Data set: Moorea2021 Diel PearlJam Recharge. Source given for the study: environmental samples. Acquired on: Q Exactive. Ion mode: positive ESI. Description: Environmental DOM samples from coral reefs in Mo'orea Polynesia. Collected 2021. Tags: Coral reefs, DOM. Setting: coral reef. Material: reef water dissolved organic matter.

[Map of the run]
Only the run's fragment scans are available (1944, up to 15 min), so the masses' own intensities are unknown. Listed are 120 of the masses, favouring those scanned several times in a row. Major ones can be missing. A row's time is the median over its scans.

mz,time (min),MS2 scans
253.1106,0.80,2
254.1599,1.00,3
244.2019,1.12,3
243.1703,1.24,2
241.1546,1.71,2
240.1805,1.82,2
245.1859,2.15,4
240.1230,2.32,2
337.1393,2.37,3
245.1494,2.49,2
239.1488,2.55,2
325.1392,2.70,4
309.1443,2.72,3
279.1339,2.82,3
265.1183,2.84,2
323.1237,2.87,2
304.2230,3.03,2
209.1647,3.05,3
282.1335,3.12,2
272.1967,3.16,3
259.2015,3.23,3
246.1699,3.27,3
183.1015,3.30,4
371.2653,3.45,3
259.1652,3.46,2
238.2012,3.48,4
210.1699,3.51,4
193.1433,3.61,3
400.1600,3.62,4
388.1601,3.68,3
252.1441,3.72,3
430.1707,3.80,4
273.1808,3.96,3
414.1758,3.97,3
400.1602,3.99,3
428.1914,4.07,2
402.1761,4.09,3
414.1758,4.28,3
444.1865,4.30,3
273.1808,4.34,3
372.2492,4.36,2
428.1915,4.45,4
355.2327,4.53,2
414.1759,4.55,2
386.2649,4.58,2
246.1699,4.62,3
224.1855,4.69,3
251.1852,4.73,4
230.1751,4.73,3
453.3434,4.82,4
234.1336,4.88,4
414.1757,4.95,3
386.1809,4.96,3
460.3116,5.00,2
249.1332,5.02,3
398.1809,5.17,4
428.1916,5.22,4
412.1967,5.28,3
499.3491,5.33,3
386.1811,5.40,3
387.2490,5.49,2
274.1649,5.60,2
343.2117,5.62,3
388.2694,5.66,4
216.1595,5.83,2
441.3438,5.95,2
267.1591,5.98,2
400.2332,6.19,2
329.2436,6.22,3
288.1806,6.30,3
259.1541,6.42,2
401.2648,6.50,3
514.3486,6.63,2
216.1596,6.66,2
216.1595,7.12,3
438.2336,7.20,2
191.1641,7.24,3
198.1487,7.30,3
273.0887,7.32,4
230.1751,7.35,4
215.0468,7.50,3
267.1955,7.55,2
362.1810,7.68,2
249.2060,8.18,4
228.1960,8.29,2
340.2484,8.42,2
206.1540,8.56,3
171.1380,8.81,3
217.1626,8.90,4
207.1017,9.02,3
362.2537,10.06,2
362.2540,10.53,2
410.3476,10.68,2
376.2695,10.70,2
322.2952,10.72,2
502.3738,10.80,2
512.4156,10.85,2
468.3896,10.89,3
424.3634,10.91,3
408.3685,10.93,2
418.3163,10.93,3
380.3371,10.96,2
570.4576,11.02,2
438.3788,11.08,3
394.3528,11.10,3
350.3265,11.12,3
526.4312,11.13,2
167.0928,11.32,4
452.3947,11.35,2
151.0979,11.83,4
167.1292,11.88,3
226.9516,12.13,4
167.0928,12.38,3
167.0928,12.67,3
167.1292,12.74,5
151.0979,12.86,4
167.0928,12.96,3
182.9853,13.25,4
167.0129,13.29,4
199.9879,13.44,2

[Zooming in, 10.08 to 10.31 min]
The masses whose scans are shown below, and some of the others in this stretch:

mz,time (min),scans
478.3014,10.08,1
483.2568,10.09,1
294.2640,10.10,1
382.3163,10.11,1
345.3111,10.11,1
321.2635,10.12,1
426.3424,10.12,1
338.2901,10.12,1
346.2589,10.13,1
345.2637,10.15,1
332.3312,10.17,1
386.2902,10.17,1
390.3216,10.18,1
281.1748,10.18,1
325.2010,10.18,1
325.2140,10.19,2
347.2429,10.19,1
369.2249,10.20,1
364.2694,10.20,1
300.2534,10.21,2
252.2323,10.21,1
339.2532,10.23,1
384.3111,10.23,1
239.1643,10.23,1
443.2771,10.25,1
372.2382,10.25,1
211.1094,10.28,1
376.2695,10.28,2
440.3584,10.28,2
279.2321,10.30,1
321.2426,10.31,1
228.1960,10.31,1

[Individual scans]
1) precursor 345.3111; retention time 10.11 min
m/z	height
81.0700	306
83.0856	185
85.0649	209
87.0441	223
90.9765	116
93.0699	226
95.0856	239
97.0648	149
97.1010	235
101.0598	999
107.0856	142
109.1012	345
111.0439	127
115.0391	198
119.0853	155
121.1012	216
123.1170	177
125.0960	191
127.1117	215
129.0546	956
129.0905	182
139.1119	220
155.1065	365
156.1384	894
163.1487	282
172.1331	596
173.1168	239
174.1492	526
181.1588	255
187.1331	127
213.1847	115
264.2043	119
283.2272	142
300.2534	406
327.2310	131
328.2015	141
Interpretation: Losses from the precursor: C2H7N to 300.2534. Ranked ion formulas (unconfirmed): C19H41N2O3+ 0.69. Assuming C19H41N2O3+: assigned ions: 300.2534 C17H34NO3+, 213.1847 C13H25O2+, 187.1331 C10H19O3+, 181.1588 C12H21O+, 174.1492 C9H20NO2+, 173.1168 C9H17O3+, 172.1331 C9H18NO2+, 163.1487 C12H19+, 156.1384 C9H18NO+, 155.1065 C9H15O2+, 139.1119 C9H15O+, 129.0905 C7H13O2+, 129.0546 C6H9O3+, 127.1117 C8H15O+, 125.0960 C8H13O+, 123.1170 C9H15+, 121.1012 C9H13+, 119.0853 C9H11+, 115.0391 C5H7O3+, 111.0439 C6H7O2+, 109.1012 C8H13+, 107.0856 C8H11+, 101.0598 C5H9O2+, 97.1010 C7H13+, 97.0648 C6H9O+, 95.0856 C7H11+, 93.0699 C7H9+, 87.0441 C4H7O2+, 85.0649 C5H9O+, 83.0856 C6H11+, 81.0700 C6H9+. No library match.

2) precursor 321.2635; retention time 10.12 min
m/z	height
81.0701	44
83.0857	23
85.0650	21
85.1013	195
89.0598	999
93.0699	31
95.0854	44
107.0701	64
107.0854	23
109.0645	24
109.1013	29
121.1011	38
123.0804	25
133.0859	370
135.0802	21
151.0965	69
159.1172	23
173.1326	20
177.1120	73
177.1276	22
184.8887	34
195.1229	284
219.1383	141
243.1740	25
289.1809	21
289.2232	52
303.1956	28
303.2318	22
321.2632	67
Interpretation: [M+H]+ of C17H36O5; a weak lead is 2-[2-[2-(2-nonoxyethoxy)ethoxy]ethoxy]ethanol, CCCCCCCCCOCCOCCOCCOCCO or something close to it. Estimated probability 0.51. Class: Organooxygen compounds.
Peak assignments: 81.0701 C6H9+ | 85.1013 C6H13+ | 95.0854 C7H11+ | 107.0701 C4H11O3+ | 151.0965 C6H15O4+ loss of C11H22O | 195.1229 C8H19O5+ loss of C9H18 | 321.2632 C17H37O5+ precursor
Chance of each structure for C17H36O5 [M+H]+: 2-[2-[2-(2-nonoxyethoxy)ethoxy]ethoxy]ethanol, CCCCCCCCCOCCOCCOCCOCCO: 0.20 | not listed: 0.80

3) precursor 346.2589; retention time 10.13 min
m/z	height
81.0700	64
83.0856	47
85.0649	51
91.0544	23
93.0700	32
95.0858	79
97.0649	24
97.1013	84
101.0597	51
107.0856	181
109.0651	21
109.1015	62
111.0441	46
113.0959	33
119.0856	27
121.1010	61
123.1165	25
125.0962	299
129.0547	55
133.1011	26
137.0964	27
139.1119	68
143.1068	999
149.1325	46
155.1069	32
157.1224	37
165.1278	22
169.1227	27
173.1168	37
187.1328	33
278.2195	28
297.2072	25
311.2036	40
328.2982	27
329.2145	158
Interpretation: Likely formula C18H32O5 ([M+NH4]+, ion C18H36NO5+). Estimated probability 0.80.
Peak assignments: 81.0700 C6H9+ | 83.0856 C6H11+ | 85.0649 C5H9O+ | 95.0858 C7H11+ | 97.1013 C7H13+ | 101.0597 C5H9O2+ | 107.0856 C8H11+ | 109.1015 C8H13+ | 111.0441 C6H7O2+ | 121.1010 C9H13+ | 125.0962 C8H13O+ | 129.0547 C6H9O3+ | 139.1119 C9H15O+ | 143.1068 C8H15O2+ | 149.1325 C11H17+

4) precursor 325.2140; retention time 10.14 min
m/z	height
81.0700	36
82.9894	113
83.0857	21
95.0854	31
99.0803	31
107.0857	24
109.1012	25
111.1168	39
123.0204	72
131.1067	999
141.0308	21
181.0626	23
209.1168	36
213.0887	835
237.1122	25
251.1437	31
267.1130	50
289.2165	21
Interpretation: Ion formula probably C15H34O5P+. Estimated probability 0.78.
Peak assignments: 82.9894 H4O3P+ | 123.0204 C3H8O3P+ | 131.1067 C7H15O2+ loss of C8H19O3P | 213.0887 C7H18O5P+ loss of C8H16

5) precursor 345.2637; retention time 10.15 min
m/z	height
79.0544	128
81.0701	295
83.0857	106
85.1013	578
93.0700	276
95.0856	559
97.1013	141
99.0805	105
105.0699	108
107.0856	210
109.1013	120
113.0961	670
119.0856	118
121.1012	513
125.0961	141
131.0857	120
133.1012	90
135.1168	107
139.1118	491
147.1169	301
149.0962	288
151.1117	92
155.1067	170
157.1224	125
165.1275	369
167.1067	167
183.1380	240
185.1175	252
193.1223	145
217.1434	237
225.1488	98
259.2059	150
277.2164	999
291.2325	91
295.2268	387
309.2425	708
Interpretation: Tentatively the lipid FA 18:1;O3 methyl ester (C19H36O5, [M+H]+). Estimated probability 0.54.
Peak assignments: 79.0544 C6H7+ | 81.0701 C6H9+ | 83.0857 C6H11+ | 85.1013 C6H13+ | 93.0700 C7H9+ | 95.0856 C7H11+ | 97.1013 C7H13+ | 99.0805 C6H11O+ | 105.0699 C8H9+ | 107.0856 C8H11+ | 109.1013 C8H13+ | 113.0961 C7H13O+ | 119.0856 C9H11+ | 121.1012 C9H13+ | 125.0961 C8H13O+ | 131.0857 C10H11+ | 133.1012 C10H13+ | 135.1168 C10H15+ | 139.1118 C9H15O+ | 147.1169 C11H15+ | 149.0962 C10H13O+ | 151.1117 C10H15O+ | 155.1067 C9H15O2+ loss of C10H22O3 | 157.1224 C9H17O2+ loss of C10H20O3 | 165.1275 C11H17O+ | 167.1067 C10H15O2+ | 183.1380 C11H19O2+ loss of C8H18O3 | 185.1175 C10H17O3+ loss of C9H20O2 | 217.1434 C11H21O4+ loss of C8H16O | 259.2059 C18H27O+ | 277.2164 C18H29O2+ | 291.2325 C19H31O2+ loss of 3 H2O | 295.2268 C18H31O3+ | 309.2425 C19H33O3+ loss of 2 H2O

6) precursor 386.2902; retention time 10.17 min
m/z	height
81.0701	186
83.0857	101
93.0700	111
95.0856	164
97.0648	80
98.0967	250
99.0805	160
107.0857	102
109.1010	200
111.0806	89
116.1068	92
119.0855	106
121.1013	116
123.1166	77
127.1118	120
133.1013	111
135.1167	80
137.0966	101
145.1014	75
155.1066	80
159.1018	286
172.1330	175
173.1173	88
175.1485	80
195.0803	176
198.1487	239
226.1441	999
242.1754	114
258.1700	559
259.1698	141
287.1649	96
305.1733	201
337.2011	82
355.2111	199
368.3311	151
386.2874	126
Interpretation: Ion formula probably C21H40NO5+. Estimated probability 0.52.
Peak assignments: 81.0701 C6H9+ | 83.0857 C6H11+ | 93.0700 C7H9+ | 95.0856 C7H11+ | 97.0648 C6H9O+ | 98.0967 C6H12N+ | 99.0805 C6H11O+ | 107.0857 C8H11+ | 109.1010 C8H13+ | 111.0806 C7H11O+ | 116.1068 C6H14NO+ | 119.0855 C9H11+ | 121.1013 C9H13+ | 123.1166 C9H15+ | 127.1118 C8H15O+ | 133.1013 C10H13+ | 135.1167 C10H15+ | 137.0966 C9H13O+ | 145.1014 C11H13+ | 155.1066 C9H15O2+ | 159.1018 C8H15O3+ | 172.1330 C9H18NO2+ | 173.1173 C9H17O3+ | 175.1485 C13H19+ | 198.1487 C11H20NO2+ loss of C10H20O3 | 226.1441 C12H20NO3+ loss of C9H20O2 | 242.1754 C13H24NO3+ loss of C8H16O2 | 258.1700 C13H24NO4+ loss of C8H16O | 386.2874 C21H40NO5+ precursor

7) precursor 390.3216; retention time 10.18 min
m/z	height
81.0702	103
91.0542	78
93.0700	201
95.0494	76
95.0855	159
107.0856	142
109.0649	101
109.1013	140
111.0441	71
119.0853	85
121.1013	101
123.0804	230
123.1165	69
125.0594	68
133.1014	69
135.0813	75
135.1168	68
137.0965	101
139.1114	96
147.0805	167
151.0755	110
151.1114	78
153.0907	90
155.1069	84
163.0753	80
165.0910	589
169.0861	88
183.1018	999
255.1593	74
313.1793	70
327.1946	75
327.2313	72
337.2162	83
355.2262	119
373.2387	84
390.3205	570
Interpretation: Likely formula C21H40O5 ([M+NH4]+, ion C21H44NO5+). A better scan would help confirm this. Estimated probability 0.76.
Peak assignments: 81.0702 C6H9+ | 91.0542 C7H7+ | 93.0700 C7H9+ | 95.0494 C6H7O+ | 95.0855 C7H11+ | 107.0856 C8H11+ | 109.0649 C7H9O+ | 109.1013 C8H13+ | 111.0441 C6H7O2+ | 119.0853 C9H11+ | 121.1013 C9H13+ | 123.0804 C8H11O+ | 123.1165 C9H15+ | 125.0594 C7H9O2+ | 133.1014 C10H13+ | 135.0813 C9H11O+ | 135.1168 C10H15+ | 137.0965 C9H13O+ | 139.1114 C9H15O+ | 147.0805 C10H11O+ | 151.0755 C9H11O2+ | 151.1114 C10H15O+ | 153.0907 C9H13O2+ | 155.1069 C9H15O2+ | 163.0753 C10H11O2+ | 165.0910 C10H13O2+ | 169.0861 C9H13O3+ | 183.1018 C10H15O3+ | 390.3205 C21H44NO5+ precursor

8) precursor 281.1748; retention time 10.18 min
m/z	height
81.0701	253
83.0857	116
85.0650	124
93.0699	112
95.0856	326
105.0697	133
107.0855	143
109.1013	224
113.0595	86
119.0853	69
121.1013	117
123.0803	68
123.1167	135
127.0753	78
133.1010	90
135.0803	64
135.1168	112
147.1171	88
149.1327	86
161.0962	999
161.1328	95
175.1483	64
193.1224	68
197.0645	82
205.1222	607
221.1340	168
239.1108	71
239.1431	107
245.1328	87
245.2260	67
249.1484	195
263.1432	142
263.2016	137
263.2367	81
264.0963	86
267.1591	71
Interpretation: Likely formula C16H24O4 ([M+H]+, ion C16H25O4+). Estimated probability 0.89.
Peak assignments: 81.0701 C6H9+ | 83.0857 C6H11+ loss of C10H14O4 | 85.0650 C5H9O+ loss of C11H16O3 | 93.0699 C7H9+ loss of C9H16O4 | 95.0856 C7H11+ loss of C9H14O4 | 105.0697 C8H9+ loss of C8H16O4 | 107.0855 C8H11+ loss of C8H14O4 | 109.1013 C8H13+ loss of C8H12O4 | 113.0595 C6H9O2+ loss of C10H16O2 | 119.0853 C9H11+ loss of C7H14O4 | 121.1013 C9H13+ loss of C7H12O4 | 123.0803 C8H11O+ loss of C8H14O3 | 123.1167 C9H15+ loss of C7H10O4 | 127.0753 C7H11O2+ loss of C9H14O2 | 133.1010 C10H13+ loss of C6H12O4 | 135.0803 C9H11O+ loss of C7H14O3 | 135.1168 C10H15+ loss of C6H10O4 | 147.1171 C11H15+ loss of C5H10O4 | 149.1327 C11H17+ loss of C5H8O4 | 161.0962 C11H13O+ loss of C5H12O3 | 161.1328 C12H17+ loss of C4H8O4 | 175.1483 C13H19+ loss of C3H6O4 | 193.1224 C12H17O2+ loss of C4H8O2 | 205.1222 C13H17O2+ loss of C3H8O2 | 249.1484 C15H21O3+ loss of CH4O | 267.1591 C15H23O4+ loss of CH2

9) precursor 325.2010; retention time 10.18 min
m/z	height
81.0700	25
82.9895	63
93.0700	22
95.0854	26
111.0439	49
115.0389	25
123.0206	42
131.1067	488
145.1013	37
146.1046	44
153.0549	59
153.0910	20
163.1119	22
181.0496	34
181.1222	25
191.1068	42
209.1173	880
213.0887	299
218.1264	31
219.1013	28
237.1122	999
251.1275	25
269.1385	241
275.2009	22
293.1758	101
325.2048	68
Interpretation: Likely formula C18H28O5 ([M+H]+, ion C18H29O5+). Estimated probability 0.80.
Peak assignments: 111.0439 C6H7O2+ | 131.1067 C7H15O2+ loss of C11H14O3 | 153.0549 C8H9O3+ loss of C10H20O2 | 191.1068 C12H15O2+ loss of C6H14O3 | 209.1173 C12H17O3+ loss of C6H12O2 | 237.1122 C13H17O4+ loss of C5H12O | 269.1385 C14H21O5+ loss of C4H8 | 293.1758 C17H25O4+ loss of CH4O | 325.2048 C18H29O5+ precursor

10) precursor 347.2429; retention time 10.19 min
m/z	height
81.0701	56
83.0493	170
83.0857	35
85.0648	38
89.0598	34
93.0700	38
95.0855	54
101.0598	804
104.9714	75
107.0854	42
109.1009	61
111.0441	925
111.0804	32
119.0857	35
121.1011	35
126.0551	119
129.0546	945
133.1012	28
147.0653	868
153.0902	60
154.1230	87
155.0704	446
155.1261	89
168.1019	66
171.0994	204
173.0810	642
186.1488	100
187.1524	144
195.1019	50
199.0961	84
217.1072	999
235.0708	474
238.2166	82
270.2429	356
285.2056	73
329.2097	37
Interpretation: [M+H]+ of C18H34O6; a weak lead is 6-O-[2-(2-hydroxyethoxy)ethyl] 1-O-octyl hexanedioate, CCCCCCCCOC(=O)CCCCC(=O)OCCOCCO or something close to it. Estimated probability 0.51. Class: Fatty Acyls.
Peak assignments: 81.0701 C6H9+ | 83.0493 C5H7O+ | 95.0855 C7H11+ | 101.0598 C5H9O2+ | 107.0854 C8H11+ | 109.1009 C8H13+ | 111.0441 C6H7O2+ | 129.0546 C6H9O3+ | 147.0653 C6H11O4+ | 153.0902 C9H13O2+ | 155.0704 C8H11O3+ | 173.0810 C8H13O4+ loss of C10H22O2 | 217.1072 C10H17O5+ loss of C8H18O | 285.2056 C16H29O4+ loss of C2H6O2
Chance of each structure for C18H34O6 [M+H]+: 6-O-[2-(2-hydroxyethoxy)ethyl] 1-O-octyl hexanedioate, CCCCCCCCOC(=O)CCCCC(=O)OCCOCCO: 0.27 | not listed: 0.73

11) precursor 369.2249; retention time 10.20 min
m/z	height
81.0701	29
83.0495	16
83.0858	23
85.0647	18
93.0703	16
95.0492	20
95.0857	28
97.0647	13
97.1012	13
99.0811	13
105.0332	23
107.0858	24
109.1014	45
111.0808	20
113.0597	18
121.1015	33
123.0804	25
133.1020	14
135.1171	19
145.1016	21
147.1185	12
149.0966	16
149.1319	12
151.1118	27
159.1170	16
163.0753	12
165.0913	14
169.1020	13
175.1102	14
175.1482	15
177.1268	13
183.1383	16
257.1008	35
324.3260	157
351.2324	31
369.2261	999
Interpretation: Comes out with scan 10, and the two masses fit one molecule, C18H34O6, as [M+H]+ there and [M+Na]+ here. The ion is then C18H34NaO6+.
Peak assignments: 81.0701 C6H9+ | 83.0495 C5H7O+ | 83.0858 C6H11+ | 85.0647 C5H9O+ | 93.0703 C7H9+ | 95.0492 C6H7O+ | 95.0857 C7H11+ | 97.0647 C6H9O+ | 97.1012 C7H13+ | 99.0811 C6H11O+ | 105.0332 C7H5O+ | 107.0858 C8H11+ | 109.1014 C8H13+ | 111.0808 C7H11O+ | 113.0597 C6H9O2+ | 121.1015 C9H13+ | 123.0804 C8H11O+ | 133.1020 C10H13+ | 135.1171 C10H15+ | 145.1016 C11H13+ | 149.0966 C10H13O+ | 149.1319 C11H17+ | 151.1118 C10H15O+ | 159.1170 C12H15+ | 163.0753 C10H11O2+ | 165.0913 C10H13O2+ | 169.1020 C13H13+ | 175.1102 C10H16NaO+ loss of C8H18O5 | 175.1482 C13H19+ | 177.1268 C12H17O+ | 183.1383 C11H19O2+ loss of C7H15NaO4 | 369.2261 C18H34NaO6+ precursor

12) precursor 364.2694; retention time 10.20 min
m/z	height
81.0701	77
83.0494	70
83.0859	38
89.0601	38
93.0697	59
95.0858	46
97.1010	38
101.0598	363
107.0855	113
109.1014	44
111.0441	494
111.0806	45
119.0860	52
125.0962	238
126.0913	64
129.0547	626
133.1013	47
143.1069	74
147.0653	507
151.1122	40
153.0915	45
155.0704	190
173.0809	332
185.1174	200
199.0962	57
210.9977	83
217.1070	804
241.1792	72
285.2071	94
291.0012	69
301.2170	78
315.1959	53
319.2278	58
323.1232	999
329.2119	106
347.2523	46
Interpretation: Comes out with scan 10, and the two masses fit one molecule, C18H34O6, as [M+H]+ there and [M+NH4]+ here. That would make the ion C18H38NO6+.
Peak assignments: 81.0701 C6H9+ | 83.0494 C5H7O+ | 93.0697 C7H9+ | 95.0858 C7H11+ | 101.0598 C5H9O2+ | 107.0855 C8H11+ | 109.1014 C8H13+ | 111.0441 C6H7O2+ | 111.0806 C7H11O+ | 119.0860 C9H11+ | 125.0962 C8H13O+ | 126.0913 C7H12NO+ | 129.0547 C6H9O3+ | 133.1013 C10H13+ | 143.1069 C8H15O2+ | 147.0653 C6H11O4+ | 153.0915 C9H13O2+ | 155.0704 C8H11O3+ | 173.0809 C8H13O4+ | 185.1174 C10H17O3+ | 199.0962 C10H15O4+ | 285.2071 C16H29O4+

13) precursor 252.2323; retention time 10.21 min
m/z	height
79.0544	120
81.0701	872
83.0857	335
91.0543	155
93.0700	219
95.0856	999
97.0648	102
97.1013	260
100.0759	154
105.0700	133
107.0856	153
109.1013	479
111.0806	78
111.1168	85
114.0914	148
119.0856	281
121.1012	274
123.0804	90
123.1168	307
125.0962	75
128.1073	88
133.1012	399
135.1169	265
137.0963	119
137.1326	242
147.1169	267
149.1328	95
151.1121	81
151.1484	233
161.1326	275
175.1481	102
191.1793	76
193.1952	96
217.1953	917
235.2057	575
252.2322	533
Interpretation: Likely formula C16H29NO ([M+H]+, ion C16H30NO+). Estimated probability 0.81.
Peak assignments: 79.0544 C6H7+ loss of C10H23NO | 81.0701 C6H9+ loss of C10H21NO | 83.0857 C6H11+ loss of C10H19NO | 91.0543 C7H7+ | 93.0700 C7H9+ loss of C9H21NO | 95.0856 C7H11+ loss of C9H19NO | 97.0648 C6H9O+ loss of C10H21N | 97.1013 C7H13+ loss of C9H17NO | 100.0759 C5H10NO+ loss of C11H20 | 105.0700 C8H9+ | 107.0856 C8H11+ loss of C8H19NO | 109.1013 C8H13+ loss of C8H17NO | 111.0806 C7H11O+ loss of C9H19N | 111.1168 C8H15+ loss of C8H15NO | 114.0914 C6H12NO+ loss of C10H18 | 119.0856 C9H11+ | 121.1012 C9H13+ loss of C7H17NO | 123.0804 C8H11O+ loss of C8H19N | 123.1168 C9H15+ loss of C7H15NO | 125.0962 C8H13O+ loss of C8H17N | 128.1073 C7H14NO+ loss of C9H16 | 133.1012 C10H13+ | 135.1169 C10H15+ loss of C6H15NO | 137.0963 C9H13O+ loss of C7H17N | 137.1326 C10H17+ loss of C6H13NO | 149.1328 C11H17+ loss of C5H13NO | 151.1121 C10H15O+ loss of C6H15N | 151.1484 C11H19+ loss of C5H11NO | 175.1481 C13H19+ | 191.1793 C14H23+ loss of C2H7NO | 193.1952 C14H25+ loss of C2H5NO | 217.1953 C16H25+ loss of H2O + NH3 | 235.2057 C16H27O+ loss of NH3 | 252.2322 C16H30NO+ precursor

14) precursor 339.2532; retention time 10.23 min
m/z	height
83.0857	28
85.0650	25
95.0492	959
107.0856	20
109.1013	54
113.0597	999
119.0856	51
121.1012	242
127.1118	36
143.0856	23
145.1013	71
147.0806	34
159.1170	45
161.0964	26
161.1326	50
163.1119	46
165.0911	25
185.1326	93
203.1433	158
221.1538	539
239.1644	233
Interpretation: Likely formula C20H34O4 ([M+H]+, ion C20H35O4+). Estimated probability 0.88.
Peak assignments: 95.0492 C6H7O+ | 109.1013 C8H13+ | 113.0597 C6H9O2+ | 119.0856 C9H11+ | 121.1012 C9H13+ | 145.1013 C11H13+ | 159.1170 C12H15+ | 161.1326 C12H17+ loss of C8H18O4 | 163.1119 C11H15O+ loss of C9H20O3 | 185.1326 C14H17+ | 221.1538 C14H21O2+ loss of C6H14O2 | 239.1644 C14H23O3+ loss of C6H12O

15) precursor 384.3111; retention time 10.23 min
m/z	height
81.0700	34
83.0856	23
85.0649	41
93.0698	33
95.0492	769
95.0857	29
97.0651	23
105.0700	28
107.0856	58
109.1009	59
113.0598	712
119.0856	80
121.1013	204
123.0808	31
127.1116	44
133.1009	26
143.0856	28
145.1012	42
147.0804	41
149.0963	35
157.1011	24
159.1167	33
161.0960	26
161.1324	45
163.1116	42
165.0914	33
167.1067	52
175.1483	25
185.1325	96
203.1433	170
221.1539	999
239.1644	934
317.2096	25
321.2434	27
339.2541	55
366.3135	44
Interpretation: Ranked ion formulas (unconfirmed): C22H42NO4+ 0.80. Top candidate: [M+H]+ of C22H41NO4. Assuming C22H42NO4+: assigned ions: 339.2541 C20H35O4+, 239.1644 C14H23O3+, 203.1433 C14H19O+, 185.1325 C14H17+, 167.1067 C10H15O2+, 163.1116 C11H15O+, 161.1324 C12H17+, 147.0804 C10H11O+, 145.1012 C11H13+, 127.1116 C8H15O+, 121.1013 C9H13+, 119.0856 C9H11+, 113.0598 C6H9O2+, 109.1009 C8H13+, 107.0856 C8H11+, 95.0492 C6H7O+, 85.0649 C5H9O+. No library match.

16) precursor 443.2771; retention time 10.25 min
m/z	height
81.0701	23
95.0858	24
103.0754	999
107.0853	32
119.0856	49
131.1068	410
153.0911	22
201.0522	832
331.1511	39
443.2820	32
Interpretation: Ion formula probably C20H44O8P+. Estimated probability 0.54.
Peak assignments: 103.0754 C5H11O2+ | 119.0856 C9H11+ | 131.1068 C7H15O2+ | 201.0522 C5H14O6P+ | 443.2820 C20H44O8P+ precursor

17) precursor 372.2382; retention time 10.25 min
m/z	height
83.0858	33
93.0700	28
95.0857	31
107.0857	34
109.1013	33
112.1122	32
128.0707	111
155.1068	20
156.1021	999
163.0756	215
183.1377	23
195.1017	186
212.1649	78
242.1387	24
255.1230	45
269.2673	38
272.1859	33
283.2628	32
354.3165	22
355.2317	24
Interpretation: Ion formula probably C19H34NO6+. Another ion of the same compound would help confirm this. Estimated probability 0.56.
Peak assignments: 128.0707 C6H10NO2+ | 156.1021 C8H14NO2+ | 163.0756 C10H11O2+ | 195.1017 C11H15O3+ loss of C8H19NO3 | 212.1649 C12H22NO2+ loss of C7H12O4 | 255.1230 C13H19O5+ loss of C6H15NO

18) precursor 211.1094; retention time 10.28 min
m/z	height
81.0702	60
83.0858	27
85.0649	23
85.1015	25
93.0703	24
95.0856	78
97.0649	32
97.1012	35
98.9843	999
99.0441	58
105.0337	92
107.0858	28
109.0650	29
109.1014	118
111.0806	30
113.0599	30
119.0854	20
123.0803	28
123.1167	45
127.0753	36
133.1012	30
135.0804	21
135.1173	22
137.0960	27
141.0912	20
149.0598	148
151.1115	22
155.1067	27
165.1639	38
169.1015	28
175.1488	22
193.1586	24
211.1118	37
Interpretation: Likely formula C8H19O4P ([M+H]+, ion C8H20O4P+). Estimated probability 0.74. Class: Organic phosphoric acids and derivatives.
Peak assignments: 81.0702 C6H9+ | 95.0856 C7H11+ | 98.9843 H4O4P+ loss of C8H16 | 109.1014 C8H13+ | 211.1118 C8H20O4P+ precursor
Chance of each structure for C8H19O4P [M+H]+: Di-n-butyl phosphate, CCCCOP(=O)(O)OCCCC: 0.36 | not listed: 0.64

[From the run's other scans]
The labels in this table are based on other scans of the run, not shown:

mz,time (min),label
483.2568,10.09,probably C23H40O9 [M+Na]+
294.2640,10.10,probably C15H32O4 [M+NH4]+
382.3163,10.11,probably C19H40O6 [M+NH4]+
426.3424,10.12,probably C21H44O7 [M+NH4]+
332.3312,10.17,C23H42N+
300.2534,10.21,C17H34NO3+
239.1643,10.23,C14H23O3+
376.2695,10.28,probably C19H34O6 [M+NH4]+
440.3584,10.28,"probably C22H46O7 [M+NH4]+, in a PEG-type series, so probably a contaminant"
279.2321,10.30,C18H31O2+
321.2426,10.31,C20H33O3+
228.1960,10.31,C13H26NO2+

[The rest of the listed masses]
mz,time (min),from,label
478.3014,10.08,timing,probably [M+NH4]+ of the molecule that gives 483.2568 (C23H40O9)
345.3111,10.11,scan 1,no label
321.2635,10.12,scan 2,"tentatively 2-[2-[2-(2-nonoxyethoxy)ethoxy]ethoxy]ethanol or an isomer, C17H36O5 [M+H]+, usually a lab contaminant"
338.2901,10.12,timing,"probably [M+NH4]+ of the molecule that gives 321.2635 (C17H36O5), usually a lab contaminant"
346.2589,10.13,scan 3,probably C18H32O5 [M+NH4]+
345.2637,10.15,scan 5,"tentatively FA 18:1;O3 methyl ester, C19H36O5 [M+H]+"
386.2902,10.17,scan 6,tentatively C21H40NO5+
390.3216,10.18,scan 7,probably C21H40O5 [M+NH4]+
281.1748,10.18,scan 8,probably C16H24O4 [M+H]+
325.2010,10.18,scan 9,probably C18H28O5 [M+H]+
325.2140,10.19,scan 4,tentatively C15H34O5P+
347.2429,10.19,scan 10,"tentatively 6-O-[2-(2-hydroxyethoxy)ethyl] 1-O-octyl hexanedioate or an isomer, C18H34O6 [M+H]+"
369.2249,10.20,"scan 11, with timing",probably [M+Na]+ of the molecule that gives 347.2429 (C18H34O6)
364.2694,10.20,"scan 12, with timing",probably [M+NH4]+ of the molecule that gives 347.2429 (C18H34O6)
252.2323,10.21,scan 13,probably C16H29NO [M+H]+
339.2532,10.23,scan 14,probably C20H34O4 [M+H]+
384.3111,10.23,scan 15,no label
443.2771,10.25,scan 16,tentatively C20H44O8P+
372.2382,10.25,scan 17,tentatively C19H34NO6+
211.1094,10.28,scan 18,probably C8H19O4P [M+H]+

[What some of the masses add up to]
- At 10.09 min, 2 masses probably come from one molecule, C23H40O9: 483.2568 [M+Na]+ and 478.3014 [M+NH4]+.
- At 10.12 min, 2 masses probably come from one molecule, tentatively 2-[2-[2-(2-nonoxyethoxy)ethoxy]ethoxy]ethanol or an isomer (C17H36O5), usually a lab contaminant: 321.2635 [M+H]+ and 338.2901 [M+NH4]+.
- At 10.19 min, 3 masses probably come from one molecule, tentatively 6-O-[2-(2-hydroxyethoxy)ethyl] 1-O-octyl hexanedioate or an isomer (C18H34O6): 347.2429 [M+H]+, 369.2249 [M+Na]+ and 364.2694 [M+NH4]+.